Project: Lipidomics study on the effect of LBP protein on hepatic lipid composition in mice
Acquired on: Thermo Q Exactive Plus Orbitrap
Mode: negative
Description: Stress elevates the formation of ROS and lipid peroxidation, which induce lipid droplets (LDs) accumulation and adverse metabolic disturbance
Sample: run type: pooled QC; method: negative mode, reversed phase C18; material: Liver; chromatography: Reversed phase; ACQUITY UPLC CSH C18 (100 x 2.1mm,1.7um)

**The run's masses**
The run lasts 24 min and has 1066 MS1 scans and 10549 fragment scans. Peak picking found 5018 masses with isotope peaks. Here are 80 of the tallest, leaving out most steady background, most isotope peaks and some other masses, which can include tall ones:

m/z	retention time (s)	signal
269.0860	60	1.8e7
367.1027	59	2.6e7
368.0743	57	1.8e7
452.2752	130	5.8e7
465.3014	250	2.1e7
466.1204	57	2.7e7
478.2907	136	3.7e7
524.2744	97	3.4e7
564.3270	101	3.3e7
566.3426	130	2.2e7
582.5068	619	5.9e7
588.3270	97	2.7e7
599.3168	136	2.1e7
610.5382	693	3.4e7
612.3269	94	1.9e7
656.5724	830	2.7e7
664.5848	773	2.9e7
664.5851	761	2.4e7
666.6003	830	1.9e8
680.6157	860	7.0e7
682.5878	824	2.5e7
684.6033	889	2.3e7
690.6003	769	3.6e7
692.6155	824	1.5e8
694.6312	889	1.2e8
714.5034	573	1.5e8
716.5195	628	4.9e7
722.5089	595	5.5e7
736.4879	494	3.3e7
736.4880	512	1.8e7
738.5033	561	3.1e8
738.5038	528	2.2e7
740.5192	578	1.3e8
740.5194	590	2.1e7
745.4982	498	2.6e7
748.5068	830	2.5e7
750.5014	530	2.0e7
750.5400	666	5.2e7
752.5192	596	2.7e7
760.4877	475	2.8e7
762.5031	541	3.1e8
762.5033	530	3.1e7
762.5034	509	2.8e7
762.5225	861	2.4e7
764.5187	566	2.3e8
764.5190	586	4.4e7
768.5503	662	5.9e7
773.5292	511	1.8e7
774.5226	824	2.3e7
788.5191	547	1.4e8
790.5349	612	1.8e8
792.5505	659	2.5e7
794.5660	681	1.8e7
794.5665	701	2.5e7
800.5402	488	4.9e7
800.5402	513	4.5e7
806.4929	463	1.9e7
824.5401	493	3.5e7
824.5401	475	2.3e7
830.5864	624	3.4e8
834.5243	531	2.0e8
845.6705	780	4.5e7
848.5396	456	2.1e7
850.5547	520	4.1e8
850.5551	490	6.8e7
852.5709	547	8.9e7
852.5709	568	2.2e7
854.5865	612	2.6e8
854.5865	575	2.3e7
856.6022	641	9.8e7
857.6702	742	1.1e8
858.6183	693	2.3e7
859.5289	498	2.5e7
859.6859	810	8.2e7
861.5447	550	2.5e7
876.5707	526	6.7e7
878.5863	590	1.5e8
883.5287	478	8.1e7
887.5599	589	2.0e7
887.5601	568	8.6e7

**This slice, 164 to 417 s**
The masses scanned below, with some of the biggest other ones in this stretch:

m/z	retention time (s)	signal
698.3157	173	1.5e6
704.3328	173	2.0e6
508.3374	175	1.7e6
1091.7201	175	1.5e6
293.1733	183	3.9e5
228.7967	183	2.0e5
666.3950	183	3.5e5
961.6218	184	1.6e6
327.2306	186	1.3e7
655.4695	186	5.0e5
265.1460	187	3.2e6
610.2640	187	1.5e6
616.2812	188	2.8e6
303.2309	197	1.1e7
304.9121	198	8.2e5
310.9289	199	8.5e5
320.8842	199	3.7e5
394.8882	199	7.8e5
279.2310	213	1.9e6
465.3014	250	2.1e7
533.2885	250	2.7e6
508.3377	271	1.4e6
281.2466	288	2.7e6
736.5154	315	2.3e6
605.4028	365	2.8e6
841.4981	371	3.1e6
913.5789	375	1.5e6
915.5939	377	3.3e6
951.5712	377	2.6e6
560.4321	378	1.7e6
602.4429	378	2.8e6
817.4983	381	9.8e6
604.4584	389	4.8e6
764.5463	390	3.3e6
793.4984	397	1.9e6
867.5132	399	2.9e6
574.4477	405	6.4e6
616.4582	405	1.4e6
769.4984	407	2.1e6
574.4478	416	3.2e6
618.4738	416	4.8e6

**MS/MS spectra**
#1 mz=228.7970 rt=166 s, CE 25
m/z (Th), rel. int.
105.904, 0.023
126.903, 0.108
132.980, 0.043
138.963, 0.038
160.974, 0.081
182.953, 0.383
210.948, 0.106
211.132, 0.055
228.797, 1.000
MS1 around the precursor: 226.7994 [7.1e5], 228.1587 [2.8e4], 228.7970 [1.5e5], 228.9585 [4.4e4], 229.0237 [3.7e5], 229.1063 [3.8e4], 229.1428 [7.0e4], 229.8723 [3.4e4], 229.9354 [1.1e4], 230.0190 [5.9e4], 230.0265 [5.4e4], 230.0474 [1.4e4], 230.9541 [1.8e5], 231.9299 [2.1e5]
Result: Likely inorganic or metal-containing ion. (p = 0.80) The spectrum may be mixed.

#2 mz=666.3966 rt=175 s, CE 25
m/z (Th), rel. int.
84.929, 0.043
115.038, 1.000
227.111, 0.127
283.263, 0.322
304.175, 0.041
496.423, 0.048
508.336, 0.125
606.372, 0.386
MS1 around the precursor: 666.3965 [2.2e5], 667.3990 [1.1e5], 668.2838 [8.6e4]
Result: No formula scored well. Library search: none.

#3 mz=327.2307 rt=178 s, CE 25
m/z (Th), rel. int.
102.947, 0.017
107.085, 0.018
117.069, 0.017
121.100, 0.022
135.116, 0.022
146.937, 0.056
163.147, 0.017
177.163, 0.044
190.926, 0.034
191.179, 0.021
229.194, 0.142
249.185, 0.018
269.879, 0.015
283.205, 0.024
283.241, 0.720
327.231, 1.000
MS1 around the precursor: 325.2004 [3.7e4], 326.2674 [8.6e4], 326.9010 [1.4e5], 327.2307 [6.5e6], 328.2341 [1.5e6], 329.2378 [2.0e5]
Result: Lipid FA 22:6 (C22H32O2, [M-H]-); chains and positions are not fixed. (p = 0.96).
Assigned peaks: 177.163: C13H21- (loss of C9H10O2); 229.194: C17H25- (loss of C5H6O2); 283.241: C21H31- (loss of CO2); 327.231: precursor

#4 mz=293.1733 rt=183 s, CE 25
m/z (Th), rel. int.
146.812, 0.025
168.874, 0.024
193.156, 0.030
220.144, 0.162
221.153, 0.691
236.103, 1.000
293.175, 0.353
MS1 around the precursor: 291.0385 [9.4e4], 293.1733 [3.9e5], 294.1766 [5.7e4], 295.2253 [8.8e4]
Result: Likely formula C17H26O4 ([M-H]-, ion C17H25O4-). (p = 0.99).
Structure candidates for C17H26O4 [M-H]-, most likely first: CC(C)(C)C1=CC(O)(CCC(=O)O)C=C(C(C)(C)C)C1=O (0.37); CCOC(=O)C1=CC(O)(C(C)(C)C)C(=O)C(C(C)(C)C)=C1 (0.04); (3,5-ditert-butyl-4-hydroxyphenyl) 3-hydroxypropanoate, CC(C)(C)c1cc(OC(=O)CCO)cc(C(C)(C)C)c1O (0.04); none of these (0.55)
Assigned peaks: 221.153: C14H21O2- (loss of C3H4O2); 236.103: C13H16O4-•; 293.175: precursor

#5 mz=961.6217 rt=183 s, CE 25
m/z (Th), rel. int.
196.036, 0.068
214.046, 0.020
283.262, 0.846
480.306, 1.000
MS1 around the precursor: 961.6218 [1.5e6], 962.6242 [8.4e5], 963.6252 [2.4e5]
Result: Ion formula C46H95N2O14P2-; adduct and structure open. (p = 0.91).
Assigned peaks: 196.036: C5H11NO5P-; 283.262: C18H35O2-; 480.306: C23H47NO7P-

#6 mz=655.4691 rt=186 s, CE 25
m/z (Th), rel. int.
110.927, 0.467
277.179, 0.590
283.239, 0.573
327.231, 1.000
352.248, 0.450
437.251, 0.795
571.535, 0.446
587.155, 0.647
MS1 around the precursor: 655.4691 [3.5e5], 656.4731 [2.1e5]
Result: Elutes with scan 3, and the two masses fit one molecule, C22H32O2, as [M-H]- there and [2M-H]- here. The ion is then C44H63O4-.

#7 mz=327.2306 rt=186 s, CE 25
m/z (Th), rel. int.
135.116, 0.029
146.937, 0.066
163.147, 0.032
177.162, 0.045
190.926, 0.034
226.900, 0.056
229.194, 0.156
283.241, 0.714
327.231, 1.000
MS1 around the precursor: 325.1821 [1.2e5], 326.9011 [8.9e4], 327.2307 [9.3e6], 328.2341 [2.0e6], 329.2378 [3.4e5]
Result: Lipid FA 22:6 (C22H32O2, [M-H]-); chains and positions are not fixed. (p = 0.96).
Assigned peaks: 163.147: C12H19- (loss of C10H12O2); 229.194: C17H25- (loss of C5H6O2); 283.241: C21H31- (loss of CO2); 327.231: precursor

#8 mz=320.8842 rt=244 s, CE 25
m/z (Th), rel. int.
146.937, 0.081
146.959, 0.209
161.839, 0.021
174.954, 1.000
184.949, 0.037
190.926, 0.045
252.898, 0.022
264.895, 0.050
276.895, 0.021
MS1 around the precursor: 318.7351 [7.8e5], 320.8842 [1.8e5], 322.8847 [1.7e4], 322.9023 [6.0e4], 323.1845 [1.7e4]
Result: Likely inorganic or metal-containing ion. (p = 0.80)

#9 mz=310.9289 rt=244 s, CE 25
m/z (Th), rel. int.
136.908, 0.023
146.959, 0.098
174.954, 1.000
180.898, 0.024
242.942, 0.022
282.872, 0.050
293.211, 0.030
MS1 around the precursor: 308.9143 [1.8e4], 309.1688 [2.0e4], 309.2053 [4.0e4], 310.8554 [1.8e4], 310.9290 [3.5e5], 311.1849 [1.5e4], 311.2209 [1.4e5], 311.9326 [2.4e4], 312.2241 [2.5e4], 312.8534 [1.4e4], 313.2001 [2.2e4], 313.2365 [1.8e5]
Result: Likely inorganic or metal-containing ion. (p = 0.80)

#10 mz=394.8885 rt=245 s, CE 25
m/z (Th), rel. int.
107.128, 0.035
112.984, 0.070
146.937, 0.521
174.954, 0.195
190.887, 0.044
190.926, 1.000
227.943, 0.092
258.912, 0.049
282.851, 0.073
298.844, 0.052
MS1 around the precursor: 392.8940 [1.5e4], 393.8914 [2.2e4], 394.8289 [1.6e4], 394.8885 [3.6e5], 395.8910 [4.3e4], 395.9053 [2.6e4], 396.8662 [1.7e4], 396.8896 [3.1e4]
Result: Likely inorganic or metal-containing ion. (p = 0.80)

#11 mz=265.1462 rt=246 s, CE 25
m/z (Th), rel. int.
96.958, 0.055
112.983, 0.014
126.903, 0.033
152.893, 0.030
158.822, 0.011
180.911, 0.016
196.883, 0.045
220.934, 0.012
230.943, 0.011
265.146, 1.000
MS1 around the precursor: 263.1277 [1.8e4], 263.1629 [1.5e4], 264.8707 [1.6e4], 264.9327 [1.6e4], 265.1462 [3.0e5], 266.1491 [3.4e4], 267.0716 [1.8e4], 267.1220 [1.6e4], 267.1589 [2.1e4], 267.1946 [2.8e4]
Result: Likely inorganic or metal-containing ion. (p = 0.80)

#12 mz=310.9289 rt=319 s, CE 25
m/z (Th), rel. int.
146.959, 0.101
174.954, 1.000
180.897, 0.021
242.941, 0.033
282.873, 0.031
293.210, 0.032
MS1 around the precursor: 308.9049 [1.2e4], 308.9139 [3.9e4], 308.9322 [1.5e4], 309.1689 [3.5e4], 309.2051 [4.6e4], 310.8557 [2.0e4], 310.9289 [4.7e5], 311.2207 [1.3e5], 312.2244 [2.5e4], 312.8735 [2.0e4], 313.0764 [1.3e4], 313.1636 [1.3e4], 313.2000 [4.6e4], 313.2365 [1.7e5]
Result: Likely inorganic or metal-containing ion. (p = 0.80)

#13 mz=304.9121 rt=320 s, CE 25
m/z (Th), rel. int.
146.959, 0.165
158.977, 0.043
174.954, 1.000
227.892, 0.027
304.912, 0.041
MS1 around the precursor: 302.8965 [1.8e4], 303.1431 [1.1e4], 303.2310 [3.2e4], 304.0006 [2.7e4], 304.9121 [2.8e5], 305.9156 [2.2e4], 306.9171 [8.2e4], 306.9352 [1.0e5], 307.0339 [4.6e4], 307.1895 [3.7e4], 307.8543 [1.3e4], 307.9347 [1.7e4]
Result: Formula candidates: C4H4ClN2O8P2-, score 0.13. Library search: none.

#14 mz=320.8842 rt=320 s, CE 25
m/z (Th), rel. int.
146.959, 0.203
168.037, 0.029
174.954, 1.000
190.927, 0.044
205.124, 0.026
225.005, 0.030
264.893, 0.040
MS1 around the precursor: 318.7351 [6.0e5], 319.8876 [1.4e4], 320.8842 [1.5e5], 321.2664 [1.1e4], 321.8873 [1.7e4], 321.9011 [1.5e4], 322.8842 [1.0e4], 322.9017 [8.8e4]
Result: Likely inorganic or metal-containing ion. (p = 0.80)

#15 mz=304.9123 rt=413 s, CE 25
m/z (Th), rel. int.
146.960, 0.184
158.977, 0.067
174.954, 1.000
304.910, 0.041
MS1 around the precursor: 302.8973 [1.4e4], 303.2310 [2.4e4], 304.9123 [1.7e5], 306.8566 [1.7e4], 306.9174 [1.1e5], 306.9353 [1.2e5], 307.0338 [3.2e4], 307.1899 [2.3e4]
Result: Likely inorganic or metal-containing ion. A better scan would help confirm this. (p = 0.78)

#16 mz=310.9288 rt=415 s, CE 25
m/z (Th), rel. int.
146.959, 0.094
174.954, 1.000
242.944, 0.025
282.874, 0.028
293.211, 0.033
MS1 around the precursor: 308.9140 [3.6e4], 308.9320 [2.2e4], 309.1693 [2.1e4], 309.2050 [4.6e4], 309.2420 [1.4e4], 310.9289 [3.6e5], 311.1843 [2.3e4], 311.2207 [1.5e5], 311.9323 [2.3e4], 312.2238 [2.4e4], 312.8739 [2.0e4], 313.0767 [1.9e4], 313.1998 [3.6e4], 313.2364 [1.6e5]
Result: Likely inorganic or metal-containing ion. (p = 0.80)

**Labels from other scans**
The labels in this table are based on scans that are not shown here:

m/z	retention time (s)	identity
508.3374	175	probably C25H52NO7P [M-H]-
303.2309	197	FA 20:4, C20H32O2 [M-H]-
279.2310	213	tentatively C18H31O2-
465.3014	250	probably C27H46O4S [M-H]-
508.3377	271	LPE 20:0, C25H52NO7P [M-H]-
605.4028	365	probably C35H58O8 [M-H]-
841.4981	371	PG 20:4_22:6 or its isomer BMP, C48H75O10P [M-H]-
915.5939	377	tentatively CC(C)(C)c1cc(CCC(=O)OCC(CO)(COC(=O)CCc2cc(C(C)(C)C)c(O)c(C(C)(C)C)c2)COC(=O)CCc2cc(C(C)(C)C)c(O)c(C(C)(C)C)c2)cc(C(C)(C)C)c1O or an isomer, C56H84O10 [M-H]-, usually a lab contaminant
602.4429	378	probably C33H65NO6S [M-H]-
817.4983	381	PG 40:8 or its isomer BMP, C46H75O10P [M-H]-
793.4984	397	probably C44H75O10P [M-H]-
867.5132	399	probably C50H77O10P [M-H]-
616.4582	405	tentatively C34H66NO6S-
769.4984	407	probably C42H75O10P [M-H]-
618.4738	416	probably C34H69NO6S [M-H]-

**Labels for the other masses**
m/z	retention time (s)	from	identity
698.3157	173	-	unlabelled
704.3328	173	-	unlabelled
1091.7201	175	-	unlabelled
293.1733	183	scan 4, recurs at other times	probably C17H26O4 [M-H]- (perhaps background, or a peak's tail)
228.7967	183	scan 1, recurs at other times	probably an inorganic or metal-containing ion (perhaps background, or a peak's tail)
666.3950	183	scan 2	unlabelled
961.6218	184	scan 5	C46H95N2O14P2-
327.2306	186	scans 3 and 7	FA 22:6, C22H32O2 [M-H]-
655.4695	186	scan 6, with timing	probably [2M-H]- of the molecule that gives 327.2306 (FA 22:6)
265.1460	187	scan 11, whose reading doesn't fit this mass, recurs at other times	unlabelled (perhaps background, or a peak's tail)
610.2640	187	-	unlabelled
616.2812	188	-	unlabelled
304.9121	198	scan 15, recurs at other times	probably an inorganic or metal-containing ion (perhaps background, or a peak's tail)
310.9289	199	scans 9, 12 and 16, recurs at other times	probably an inorganic or metal-containing ion (perhaps background, or a peak's tail)
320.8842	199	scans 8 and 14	probably an inorganic or metal-containing ion
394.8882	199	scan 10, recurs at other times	probably an inorganic or metal-containing ion (perhaps background, or a peak's tail)
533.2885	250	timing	probably [M-H+HCOONa]- of the molecule that gives 465.3014 (C27H46O4S)
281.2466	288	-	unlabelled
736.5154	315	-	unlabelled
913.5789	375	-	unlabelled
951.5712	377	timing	probably [M+Cl]- of the molecule that gives 915.5939 (C56H84O10), usually a lab contaminant
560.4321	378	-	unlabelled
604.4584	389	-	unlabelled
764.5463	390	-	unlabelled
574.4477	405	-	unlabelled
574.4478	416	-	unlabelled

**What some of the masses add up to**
- At 186 s, 2 masses probably come from one molecule, FA 22:6 (C22H32O2): 327.2306 [M-H]- and 655.4695 [2M-H]-.
- At 250 s, 2 masses probably come from one molecule, C27H46O4S: 465.3014 [M-H]- and 533.2885 [M-H+HCOONa]-.
- At 377 s, 2 masses probably come from one molecule, tentatively CC(C)(C)c1cc(CCC(=O)OCC(CO)(COC(=O)CCc2cc(C(C)(C)C)c(O)c(C(C)(C)C)c2)COC(=O)CCc2cc(C(C)(C)C)c(O)c(C(C)(C)C)c2)cc(C(C)(C)C)c1O or an isomer (C56H84O10), usually a lab contaminant: 915.5939 [M-H]- and 951.5712 [M+Cl]-.